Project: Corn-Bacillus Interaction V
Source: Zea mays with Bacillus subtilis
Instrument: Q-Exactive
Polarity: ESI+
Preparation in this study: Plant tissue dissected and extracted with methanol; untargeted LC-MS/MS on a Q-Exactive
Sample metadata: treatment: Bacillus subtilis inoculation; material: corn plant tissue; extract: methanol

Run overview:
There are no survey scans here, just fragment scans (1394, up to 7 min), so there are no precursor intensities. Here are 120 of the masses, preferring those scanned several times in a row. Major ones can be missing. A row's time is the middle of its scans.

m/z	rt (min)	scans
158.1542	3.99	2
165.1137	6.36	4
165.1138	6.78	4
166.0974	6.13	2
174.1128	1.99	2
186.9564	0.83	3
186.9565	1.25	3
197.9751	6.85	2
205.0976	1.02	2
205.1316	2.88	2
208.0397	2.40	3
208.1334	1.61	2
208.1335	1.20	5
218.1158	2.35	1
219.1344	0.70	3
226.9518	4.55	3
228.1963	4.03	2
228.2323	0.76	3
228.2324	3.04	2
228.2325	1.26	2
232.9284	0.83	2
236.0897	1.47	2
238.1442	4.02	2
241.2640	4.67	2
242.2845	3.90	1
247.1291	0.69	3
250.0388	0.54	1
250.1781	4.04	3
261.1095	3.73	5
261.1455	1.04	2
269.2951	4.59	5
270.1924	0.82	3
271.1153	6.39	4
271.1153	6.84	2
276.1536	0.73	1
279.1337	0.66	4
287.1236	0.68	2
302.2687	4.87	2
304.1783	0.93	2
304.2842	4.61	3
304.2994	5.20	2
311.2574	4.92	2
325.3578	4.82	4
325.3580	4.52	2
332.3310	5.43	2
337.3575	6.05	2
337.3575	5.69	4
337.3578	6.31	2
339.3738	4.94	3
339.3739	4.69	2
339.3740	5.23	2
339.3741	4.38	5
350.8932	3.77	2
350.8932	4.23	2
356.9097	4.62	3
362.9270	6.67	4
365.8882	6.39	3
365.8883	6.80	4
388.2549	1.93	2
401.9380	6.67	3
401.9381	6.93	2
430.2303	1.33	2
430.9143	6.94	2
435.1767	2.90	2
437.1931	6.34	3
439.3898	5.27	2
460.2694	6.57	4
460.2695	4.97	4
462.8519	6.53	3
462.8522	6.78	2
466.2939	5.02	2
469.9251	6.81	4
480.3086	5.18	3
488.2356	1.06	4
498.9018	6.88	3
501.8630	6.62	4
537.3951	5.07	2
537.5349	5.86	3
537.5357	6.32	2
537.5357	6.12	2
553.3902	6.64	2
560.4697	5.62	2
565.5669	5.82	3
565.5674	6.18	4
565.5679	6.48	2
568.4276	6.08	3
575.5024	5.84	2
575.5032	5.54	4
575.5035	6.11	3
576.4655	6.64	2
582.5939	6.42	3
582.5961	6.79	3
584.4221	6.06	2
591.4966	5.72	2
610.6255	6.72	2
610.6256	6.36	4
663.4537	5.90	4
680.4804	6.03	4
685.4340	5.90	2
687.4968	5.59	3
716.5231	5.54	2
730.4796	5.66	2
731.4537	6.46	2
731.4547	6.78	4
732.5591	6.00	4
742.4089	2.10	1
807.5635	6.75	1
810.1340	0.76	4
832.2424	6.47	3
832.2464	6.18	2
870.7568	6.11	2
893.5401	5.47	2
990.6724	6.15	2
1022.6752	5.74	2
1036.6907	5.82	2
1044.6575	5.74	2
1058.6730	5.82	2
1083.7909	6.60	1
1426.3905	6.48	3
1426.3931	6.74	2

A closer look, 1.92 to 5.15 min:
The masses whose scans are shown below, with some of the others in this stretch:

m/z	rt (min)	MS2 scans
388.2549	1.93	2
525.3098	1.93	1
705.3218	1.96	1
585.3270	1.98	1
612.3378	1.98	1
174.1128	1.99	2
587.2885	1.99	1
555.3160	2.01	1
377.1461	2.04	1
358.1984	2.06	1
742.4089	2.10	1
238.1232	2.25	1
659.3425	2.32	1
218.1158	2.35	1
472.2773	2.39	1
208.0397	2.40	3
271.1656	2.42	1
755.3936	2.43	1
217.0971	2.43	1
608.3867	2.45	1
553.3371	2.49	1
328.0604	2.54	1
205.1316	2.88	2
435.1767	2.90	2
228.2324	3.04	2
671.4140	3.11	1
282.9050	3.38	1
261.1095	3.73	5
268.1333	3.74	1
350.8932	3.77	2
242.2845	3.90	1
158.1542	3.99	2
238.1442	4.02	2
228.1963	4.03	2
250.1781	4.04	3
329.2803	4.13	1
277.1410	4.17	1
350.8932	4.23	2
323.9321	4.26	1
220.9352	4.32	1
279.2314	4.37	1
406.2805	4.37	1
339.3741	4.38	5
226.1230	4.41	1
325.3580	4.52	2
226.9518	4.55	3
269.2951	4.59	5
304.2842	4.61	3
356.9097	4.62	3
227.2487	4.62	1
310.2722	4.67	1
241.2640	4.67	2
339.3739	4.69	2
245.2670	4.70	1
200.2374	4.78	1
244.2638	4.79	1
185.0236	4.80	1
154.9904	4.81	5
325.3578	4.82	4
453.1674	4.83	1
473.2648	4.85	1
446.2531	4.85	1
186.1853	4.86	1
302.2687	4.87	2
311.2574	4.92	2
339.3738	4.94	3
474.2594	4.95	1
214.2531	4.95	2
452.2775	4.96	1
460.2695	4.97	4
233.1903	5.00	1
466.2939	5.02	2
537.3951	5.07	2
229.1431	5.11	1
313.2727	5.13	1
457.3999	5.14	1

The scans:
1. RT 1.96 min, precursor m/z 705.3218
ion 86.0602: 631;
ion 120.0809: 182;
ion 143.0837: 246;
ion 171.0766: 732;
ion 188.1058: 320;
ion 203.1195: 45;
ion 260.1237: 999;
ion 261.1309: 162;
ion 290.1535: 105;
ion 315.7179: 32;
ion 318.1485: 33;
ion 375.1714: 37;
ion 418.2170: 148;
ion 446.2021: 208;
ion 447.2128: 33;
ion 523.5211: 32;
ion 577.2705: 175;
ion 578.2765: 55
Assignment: C31H45N8O11+; most likely C31H44N8O11 as [M+H]+. No structure assigned. Estimated probability 0.89.
Fragment ions:
  86.0602 = C4H8NO+
  120.0809 = C8H10N+
  171.0766 = C7H11N2O3+
  188.1058 = C10H12N4+•
  260.1237 = C10H18N3O5+
  261.1309 = C8H17N6O4+
  290.1535 = C20H20NO+

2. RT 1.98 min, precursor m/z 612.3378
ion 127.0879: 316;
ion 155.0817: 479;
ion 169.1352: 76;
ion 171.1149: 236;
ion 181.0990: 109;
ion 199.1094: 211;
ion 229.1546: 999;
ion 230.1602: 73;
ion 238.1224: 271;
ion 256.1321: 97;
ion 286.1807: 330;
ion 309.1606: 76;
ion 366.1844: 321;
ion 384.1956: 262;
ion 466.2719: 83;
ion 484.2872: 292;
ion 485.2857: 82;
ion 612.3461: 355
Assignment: C27H46N7O9+; most likely C27H45N7O9 as [M+H]+. No structure assigned. Estimated probability 0.90.
Fragment ions:
  155.0817 = C7H11N2O2+
  229.1546 = C11H21N2O3+
  238.1224 = C16H16NO+
  286.1807 = C18H24NO2+
  309.1606 = C19H21N2O2+
  484.2872 = C21H38N7O6+

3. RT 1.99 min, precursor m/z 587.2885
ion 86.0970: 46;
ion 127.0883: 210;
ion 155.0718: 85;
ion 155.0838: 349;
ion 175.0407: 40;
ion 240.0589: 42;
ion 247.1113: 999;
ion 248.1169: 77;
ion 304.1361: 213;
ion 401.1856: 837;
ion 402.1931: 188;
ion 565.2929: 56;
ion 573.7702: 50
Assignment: C25H43N6O8S+; most likely C25H42N6O8S as [M+H]+. No structure assigned. Estimated probability 0.84.
Fragment ions:
  86.0970 = C5H12N+
  304.1361 = C17H22NO2S+
  401.1856 = C17H29N4O5S+

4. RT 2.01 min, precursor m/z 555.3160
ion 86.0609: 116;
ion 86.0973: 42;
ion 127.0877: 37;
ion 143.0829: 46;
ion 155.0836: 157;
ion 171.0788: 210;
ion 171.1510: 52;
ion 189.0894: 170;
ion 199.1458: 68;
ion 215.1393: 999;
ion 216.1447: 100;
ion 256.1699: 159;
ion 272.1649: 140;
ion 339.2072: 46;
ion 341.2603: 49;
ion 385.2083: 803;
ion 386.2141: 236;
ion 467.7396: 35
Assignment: C25H43N6O8+; most likely C25H42N6O8 as [M+H]+. No structure assigned. Estimated probability 0.94.
Fragment ions:
  86.0609 = C4H8NO+
  86.0973 = C5H12N+
  171.0788 = C10H9N3+•
  215.1393 = C10H19N2O3+
  256.1699 = C17H22NO+
  272.1649 = C17H22NO2+
  341.2603 = C22H33N2O+
  385.2083 = C17H29N4O6+

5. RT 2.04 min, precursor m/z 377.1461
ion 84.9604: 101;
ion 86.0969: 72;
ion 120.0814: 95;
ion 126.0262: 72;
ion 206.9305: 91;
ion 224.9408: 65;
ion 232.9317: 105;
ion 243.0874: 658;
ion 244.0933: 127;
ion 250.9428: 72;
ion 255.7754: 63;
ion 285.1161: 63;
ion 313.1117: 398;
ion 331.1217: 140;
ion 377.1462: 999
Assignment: Tentatively Riboflavin, Cc1cc2nc3c(=O)[nH]c(=O)nc-3n(CC(O)C(O)C(O)CO)c2cc1C (C17H20N4O6, [M+H]+).

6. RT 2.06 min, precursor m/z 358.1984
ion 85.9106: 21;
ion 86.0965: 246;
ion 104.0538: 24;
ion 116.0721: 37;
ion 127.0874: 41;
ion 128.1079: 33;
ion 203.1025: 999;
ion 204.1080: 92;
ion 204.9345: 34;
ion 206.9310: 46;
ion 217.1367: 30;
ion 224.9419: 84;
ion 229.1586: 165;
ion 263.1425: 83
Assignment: Ion formula probably C16H28N3O6+. Estimated probability 0.74.
Fragment ions:
  86.0965 = C5H12N+
  127.0874 = C6H11N2O+
  203.1025 = C8H15N2O4+
  229.1586 = C14H19N3+•

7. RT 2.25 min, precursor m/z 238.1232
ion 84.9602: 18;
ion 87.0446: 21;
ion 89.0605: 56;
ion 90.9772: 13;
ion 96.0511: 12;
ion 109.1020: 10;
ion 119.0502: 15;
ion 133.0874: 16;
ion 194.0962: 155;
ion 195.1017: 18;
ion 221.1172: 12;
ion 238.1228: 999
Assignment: Fragments with one fitting formula: 89.0605 C4H9O2+, 87.0446 C4H7O2+. Possible markers: 89.0605 (polyethylene glycol unit).

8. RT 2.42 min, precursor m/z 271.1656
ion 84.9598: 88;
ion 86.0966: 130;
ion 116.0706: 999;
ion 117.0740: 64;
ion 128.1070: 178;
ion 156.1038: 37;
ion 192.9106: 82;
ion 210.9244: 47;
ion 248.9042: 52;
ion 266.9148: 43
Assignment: Tentative formulas, best first: C13H23N2O4+, score 0.24. Fragments with one fitting formula: 116.0706 C5H10NO2+, 86.0966 C5H12N+.

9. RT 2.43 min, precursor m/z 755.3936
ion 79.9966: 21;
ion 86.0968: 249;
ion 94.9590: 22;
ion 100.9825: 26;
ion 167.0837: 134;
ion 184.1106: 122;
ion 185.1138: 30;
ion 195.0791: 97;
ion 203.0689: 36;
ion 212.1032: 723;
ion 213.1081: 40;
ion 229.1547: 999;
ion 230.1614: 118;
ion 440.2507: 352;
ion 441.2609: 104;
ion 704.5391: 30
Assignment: C33H55N8O12+; most likely C33H54N8O12 as [M+H]+. No structure assigned. Estimated probability 0.85.
Fragment ions:
  86.0968 = C5H12N+
  212.1032 = C9H14N3O3+
  229.1547 = C11H21N2O3+
  230.1614 = C9H20N5O2+

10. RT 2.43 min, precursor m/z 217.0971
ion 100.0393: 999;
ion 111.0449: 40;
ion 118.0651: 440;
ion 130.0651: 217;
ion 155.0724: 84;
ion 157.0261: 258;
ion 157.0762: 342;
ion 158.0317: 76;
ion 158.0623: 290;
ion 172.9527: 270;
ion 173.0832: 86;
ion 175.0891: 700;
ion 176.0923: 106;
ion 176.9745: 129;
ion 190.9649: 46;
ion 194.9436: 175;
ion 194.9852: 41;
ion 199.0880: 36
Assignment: Ion formula probably C12H13N2O2+. This spectrum alone may not be enough to confirm it. Estimated probability 0.76.
Fragment ions:
  100.0393 = C4H6NO2+
  118.0651 = C8H8N+ loss of C4H5NO2
  130.0651 = C9H8N+ loss of C3H5NO2
  157.0762 = C10H9N2+ loss of C2H4O2
Chance of each structure for C12H12N2O2 [M+H]+:
  N-Acetyl-beta-oxotryptamine, CC(=O)NCC(=O)c1c[nH]c2ccccc12 0.52
  other 0.48

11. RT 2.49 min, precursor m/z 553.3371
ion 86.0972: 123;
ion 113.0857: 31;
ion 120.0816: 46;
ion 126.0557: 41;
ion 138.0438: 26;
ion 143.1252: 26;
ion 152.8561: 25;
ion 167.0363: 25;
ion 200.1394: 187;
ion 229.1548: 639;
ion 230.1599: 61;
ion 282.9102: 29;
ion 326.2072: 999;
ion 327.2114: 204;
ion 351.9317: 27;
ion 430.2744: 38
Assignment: C26H45N6O7+; most likely C26H44N6O7 as [M+H]+. No structure assigned. Estimated probability 0.89. Likely class: Polypeptides.
Fragment ions:
  86.0972 = C5H12N+
  120.0816 = C8H10N+
  126.0557 = C6H8NO2+
  200.1394 = C9H18N3O2+
  229.1548 = C11H21N2O3+
  326.2072 = C16H28N3O4+
Chance of each structure for C26H44N6O7 [M+H]+:
  CCC(C)C(NC(=O)C(N)CC(N)=O)C(=O)N1CCCC1C(=O)N1CCCC1C(=O)NC(CC(C)C)C(=O)O 0.47
  other 0.53

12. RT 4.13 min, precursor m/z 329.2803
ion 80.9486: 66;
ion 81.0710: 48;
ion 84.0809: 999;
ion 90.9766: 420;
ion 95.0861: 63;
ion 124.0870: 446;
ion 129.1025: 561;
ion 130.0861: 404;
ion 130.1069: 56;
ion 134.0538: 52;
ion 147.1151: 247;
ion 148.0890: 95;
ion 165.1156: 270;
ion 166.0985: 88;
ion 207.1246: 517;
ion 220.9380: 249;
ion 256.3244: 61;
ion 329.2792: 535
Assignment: Tentatively Lys-C12:0, CCCCCCCCCCCC(=O)NC(CCCCN)C(=O)O or a related isomer (C18H36N2O3, [M+H]+). Estimated probability 0.58. Likely class: Carboxylic acids and derivatives.
Fragment ions:
  84.0809 = C5H10N+
  95.0861 = C7H11+
  129.1025 = C6H13N2O+
  130.0861 = C6H12NO2+
  165.1156 = C10H15NO+•
  329.2792 = precursor
Chance of each structure for C18H36N2O3 [M+H]+:
  Lys-C12:0, CCCCCCCCCCCC(=O)NC(CCCCN)C(=O)O 0.20
  Lauroyl Lysine, CCCCCCCCCCCC(=O)NCCCCC(N)C(=O)O 0.10
  other 0.70

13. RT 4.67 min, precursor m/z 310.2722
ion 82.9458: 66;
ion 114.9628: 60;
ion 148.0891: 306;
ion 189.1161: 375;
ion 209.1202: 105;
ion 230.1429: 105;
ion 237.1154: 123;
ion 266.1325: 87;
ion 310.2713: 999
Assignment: Ion formula probably C17H37NNaO2+. This ion alone may not settle the call.

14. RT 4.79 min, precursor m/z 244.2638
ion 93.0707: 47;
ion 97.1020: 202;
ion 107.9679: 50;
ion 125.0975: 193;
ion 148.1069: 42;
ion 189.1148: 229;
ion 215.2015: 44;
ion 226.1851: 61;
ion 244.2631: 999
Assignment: Ion formula probably C15H34NO+.

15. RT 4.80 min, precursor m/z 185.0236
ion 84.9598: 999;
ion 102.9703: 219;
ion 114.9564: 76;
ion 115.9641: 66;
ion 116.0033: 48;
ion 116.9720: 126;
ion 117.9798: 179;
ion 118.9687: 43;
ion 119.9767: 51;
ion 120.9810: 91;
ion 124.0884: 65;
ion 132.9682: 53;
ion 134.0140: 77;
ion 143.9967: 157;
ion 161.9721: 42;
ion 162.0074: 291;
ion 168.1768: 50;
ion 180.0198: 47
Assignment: Likely calcium adduct ion: CaC5H9N2O3+. Estimated probability 0.93.

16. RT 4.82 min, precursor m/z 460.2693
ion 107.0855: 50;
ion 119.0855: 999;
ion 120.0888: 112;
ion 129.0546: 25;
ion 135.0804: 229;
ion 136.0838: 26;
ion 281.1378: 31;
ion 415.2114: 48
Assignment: C26H38NO6+; most likely C26H34O6 as [M+NH4]+. No structure assigned. This scan alone may not settle the call. Estimated probability 0.73.
Fragment ions:
  107.0855 = C8H11+
  119.0855 = C9H11+
  135.0804 = C9H11O+
  415.2114 = C24H31O6+ loss of C2H7N

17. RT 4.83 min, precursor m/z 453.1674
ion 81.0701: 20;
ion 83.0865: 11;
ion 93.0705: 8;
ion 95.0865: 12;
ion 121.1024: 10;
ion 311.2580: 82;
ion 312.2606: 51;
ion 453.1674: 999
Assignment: Ion formula probably C24H30KO6+. This scan alone may not settle the call.

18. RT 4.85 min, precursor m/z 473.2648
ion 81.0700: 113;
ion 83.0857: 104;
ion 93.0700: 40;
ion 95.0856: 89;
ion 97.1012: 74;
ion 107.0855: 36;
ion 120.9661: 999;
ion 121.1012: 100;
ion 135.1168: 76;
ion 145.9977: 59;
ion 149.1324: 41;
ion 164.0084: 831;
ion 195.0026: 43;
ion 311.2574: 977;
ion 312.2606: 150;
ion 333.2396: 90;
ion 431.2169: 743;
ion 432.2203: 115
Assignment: Ion formula probably C22H43NaO7P+. This ion alone may not settle the call. Estimated probability 0.84.
Fragment ions:
  81.0700 = C6H9+
  83.0857 = C6H11+
  95.0856 = C7H11+
  97.1012 = C7H13+
  121.1012 = C9H13+
  135.1168 = C10H15+
  149.1324 = C11H17+
  195.0026 = C3H9NaO6P+
  333.2396 = C19H34NaO3+
  431.2169 = C19H37NaO7P+ loss of C3H6

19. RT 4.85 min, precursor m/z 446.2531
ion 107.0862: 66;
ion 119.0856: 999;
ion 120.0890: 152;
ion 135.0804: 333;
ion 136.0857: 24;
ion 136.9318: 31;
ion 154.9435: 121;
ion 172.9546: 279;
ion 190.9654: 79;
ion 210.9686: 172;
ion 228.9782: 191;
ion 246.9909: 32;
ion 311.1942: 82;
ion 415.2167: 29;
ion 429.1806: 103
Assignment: Ion formula probably C25H36NO6+. This scan alone may not settle the call. Estimated probability 0.87.
Fragment ions:
  107.0862 = C8H11+
  119.0856 = C9H11+
  135.0804 = C9H11O+

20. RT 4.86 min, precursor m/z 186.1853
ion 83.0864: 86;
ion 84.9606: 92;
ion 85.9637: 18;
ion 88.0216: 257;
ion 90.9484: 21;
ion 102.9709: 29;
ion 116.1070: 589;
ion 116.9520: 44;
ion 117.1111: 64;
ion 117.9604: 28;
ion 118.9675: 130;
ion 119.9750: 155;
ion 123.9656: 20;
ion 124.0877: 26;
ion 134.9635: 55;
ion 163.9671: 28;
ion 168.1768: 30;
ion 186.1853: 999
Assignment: C11H24NO+; most likely C11H23NO as [M+H]+. No structure assigned.

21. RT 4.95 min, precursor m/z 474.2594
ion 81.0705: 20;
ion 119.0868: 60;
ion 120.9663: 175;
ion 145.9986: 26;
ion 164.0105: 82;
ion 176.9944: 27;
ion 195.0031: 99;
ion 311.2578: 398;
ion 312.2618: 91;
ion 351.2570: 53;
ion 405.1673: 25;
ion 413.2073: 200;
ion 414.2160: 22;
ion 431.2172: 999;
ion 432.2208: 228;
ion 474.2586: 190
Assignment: A weak lead: LPE 16:1, C21H42NO7P, [M+Na]+. Estimated probability 0.52.
Fragment ions:
  195.0031 = C3H9NaO6P+
  311.2578 = C19H35O3+
  413.2073 = C19H35NaO6P+ loss of C2H7NO
  431.2172 = C19H37NaO7P+ loss of C2H5N
  474.2586 = precursor

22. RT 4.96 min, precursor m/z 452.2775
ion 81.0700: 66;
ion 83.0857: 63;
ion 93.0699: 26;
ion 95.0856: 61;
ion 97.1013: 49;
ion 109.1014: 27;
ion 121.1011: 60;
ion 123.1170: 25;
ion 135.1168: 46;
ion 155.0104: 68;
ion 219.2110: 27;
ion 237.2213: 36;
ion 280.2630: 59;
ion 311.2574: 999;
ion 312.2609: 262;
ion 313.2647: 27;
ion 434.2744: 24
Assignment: Appears at about the same time as scan 21, and together they fit one molecule, C21H42NO7P, as [M+Na]+ there and [M+H]+ here. lysophosphatidylethanolamine; LPE 16:1; C21H42NO7P; [M+H]+. The chain is known only by its carbons and double bonds.
Fragment ions:
  81.0700 = C6H9+
  83.0857 = C6H11+
  95.0856 = C7H11+
  97.1013 = C7H13+
  121.1011 = C9H13+
  135.1168 = C10H15+
  155.0104 = C3H8O5P+
  280.2630 = C18H34NO+
  311.2574 = C19H35O3+

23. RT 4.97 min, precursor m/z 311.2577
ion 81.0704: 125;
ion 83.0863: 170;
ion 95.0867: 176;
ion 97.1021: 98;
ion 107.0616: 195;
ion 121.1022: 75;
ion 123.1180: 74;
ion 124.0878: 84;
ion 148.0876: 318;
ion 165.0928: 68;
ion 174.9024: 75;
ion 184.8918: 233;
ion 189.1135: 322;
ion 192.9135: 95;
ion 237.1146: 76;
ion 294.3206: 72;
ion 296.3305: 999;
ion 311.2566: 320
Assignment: Ion formula probably C19H35O3+. This scan alone may not settle the call. Much of the strong signal is not assigned to this ion.

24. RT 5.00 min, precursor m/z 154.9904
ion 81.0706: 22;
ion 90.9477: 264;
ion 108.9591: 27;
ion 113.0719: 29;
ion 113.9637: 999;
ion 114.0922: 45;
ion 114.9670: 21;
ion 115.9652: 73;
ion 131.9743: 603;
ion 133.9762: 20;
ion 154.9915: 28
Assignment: Likely inorganic or metal-containing ion. Estimated probability 0.80.

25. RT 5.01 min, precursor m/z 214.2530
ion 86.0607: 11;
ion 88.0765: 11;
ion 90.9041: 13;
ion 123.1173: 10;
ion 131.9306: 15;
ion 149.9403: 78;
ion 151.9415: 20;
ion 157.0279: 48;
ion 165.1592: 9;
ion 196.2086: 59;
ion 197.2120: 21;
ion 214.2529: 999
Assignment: Composition C14H32N+; not identified further. This scan alone may not settle the call.

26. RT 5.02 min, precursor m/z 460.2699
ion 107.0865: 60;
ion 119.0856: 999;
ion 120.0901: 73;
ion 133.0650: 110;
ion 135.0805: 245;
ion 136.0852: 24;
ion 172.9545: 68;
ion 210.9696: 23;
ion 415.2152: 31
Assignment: C26H38NO6+; most likely C26H34O6 as [M+NH4]+. No structure assigned. This scan alone may not settle the call. Estimated probability 0.76.
Fragment ions:
  107.0865 = C8H11+
  119.0856 = C9H11+
  133.0650 = C9H9O+
  135.0805 = C9H11O+

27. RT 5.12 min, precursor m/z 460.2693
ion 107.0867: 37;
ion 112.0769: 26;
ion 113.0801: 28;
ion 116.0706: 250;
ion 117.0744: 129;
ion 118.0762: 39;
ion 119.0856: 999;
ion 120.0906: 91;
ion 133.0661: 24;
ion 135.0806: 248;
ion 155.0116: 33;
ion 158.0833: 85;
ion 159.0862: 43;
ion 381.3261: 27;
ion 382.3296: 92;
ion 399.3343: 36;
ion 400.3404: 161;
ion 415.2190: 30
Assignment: Ion formula probably C26H38NO6+. This scan alone may not settle the call. Estimated probability 0.88.
Fragment ions:
  119.0856 = C9H11+
  135.0806 = C9H11O+

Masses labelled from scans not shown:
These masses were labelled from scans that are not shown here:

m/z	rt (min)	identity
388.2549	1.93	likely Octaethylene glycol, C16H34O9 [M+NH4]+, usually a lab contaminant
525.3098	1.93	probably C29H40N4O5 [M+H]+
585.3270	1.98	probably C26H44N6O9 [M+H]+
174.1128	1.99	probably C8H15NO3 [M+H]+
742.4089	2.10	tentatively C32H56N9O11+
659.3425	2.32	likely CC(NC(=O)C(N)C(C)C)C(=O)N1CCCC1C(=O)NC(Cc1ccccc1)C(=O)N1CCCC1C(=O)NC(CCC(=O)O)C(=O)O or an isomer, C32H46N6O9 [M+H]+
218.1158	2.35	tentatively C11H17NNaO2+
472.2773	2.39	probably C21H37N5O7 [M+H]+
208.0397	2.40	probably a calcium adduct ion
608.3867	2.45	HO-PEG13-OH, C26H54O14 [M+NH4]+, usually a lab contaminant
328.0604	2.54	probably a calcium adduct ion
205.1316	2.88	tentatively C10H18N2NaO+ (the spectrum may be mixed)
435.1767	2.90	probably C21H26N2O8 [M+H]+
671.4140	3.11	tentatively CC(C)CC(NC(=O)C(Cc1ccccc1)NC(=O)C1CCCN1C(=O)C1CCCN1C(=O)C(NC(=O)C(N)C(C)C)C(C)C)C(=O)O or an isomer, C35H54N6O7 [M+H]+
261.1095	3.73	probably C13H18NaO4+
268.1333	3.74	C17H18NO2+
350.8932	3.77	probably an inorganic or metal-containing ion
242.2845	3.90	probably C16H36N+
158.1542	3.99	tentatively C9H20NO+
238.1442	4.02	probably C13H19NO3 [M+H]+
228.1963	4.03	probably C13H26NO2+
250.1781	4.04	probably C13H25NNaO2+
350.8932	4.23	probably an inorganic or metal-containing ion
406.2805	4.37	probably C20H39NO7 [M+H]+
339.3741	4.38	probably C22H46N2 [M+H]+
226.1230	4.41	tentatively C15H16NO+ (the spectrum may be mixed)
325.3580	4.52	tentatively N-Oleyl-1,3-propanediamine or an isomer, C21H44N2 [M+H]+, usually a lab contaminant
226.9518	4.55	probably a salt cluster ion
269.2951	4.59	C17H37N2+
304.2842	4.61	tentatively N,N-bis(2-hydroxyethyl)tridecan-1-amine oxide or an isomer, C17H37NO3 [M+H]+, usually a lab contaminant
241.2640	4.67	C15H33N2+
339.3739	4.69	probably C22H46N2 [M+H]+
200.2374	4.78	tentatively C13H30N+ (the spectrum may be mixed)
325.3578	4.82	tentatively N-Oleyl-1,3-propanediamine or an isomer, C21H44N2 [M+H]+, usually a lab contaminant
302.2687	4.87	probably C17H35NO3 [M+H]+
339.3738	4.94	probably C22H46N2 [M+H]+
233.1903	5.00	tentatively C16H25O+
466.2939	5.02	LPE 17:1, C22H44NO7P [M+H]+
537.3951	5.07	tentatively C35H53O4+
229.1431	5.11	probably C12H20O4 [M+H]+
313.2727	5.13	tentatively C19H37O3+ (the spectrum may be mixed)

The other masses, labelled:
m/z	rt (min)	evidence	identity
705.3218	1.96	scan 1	probably C31H44N8O11 [M+H]+
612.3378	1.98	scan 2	probably C27H45N7O9 [M+H]+
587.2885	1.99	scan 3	probably C25H42N6O8S [M+H]+
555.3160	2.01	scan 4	probably C25H42N6O8 [M+H]+
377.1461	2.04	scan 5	tentatively Riboflavin, C17H20N4O6 [M+H]+
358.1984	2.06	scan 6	tentatively C16H28N3O6+
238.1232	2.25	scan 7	unknown
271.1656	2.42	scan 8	unknown
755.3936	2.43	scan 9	probably C33H54N8O12 [M+H]+
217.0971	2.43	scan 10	tentatively C12H13N2O2+
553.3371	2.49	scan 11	probably C26H44N6O7 [M+H]+
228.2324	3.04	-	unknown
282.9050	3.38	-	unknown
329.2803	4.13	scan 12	tentatively Lys-C12:0 or an isomer, C18H36N2O3 [M+H]+
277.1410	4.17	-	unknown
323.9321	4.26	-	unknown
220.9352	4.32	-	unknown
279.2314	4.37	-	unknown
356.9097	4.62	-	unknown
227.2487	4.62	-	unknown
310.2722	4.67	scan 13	tentatively C17H37NNaO2+
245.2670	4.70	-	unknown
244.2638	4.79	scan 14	tentatively C15H34NO+
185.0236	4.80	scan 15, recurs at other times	probably a calcium adduct ion (perhaps background, or a peak's tail)
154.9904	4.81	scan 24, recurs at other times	probably an inorganic or metal-containing ion (perhaps background, or a peak's tail)
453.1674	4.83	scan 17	tentatively C24H30KO6+
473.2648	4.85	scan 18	tentatively C22H43NaO7P+
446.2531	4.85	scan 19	tentatively C25H36NO6+
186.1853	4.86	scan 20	probably C11H23NO [M+H]+
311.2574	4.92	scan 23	tentatively C19H35O3+ (the spectrum may be mixed)
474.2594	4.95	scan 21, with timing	probably [M+Na]+ of the molecule that gives 452.2775 (LPE 16:1)
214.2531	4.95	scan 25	probably C14H32N+
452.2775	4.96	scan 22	LPE 16:1, C21H42NO7P [M+H]+
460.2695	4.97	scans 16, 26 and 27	probably C26H34O6 [M+NH4]+
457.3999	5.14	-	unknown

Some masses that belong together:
- At 4.96 min, 2 masses probably come from one molecule, LPE 16:1 (C21H42NO7P): 452.2775 [M+H]+ and 474.2594 [M+Na]+.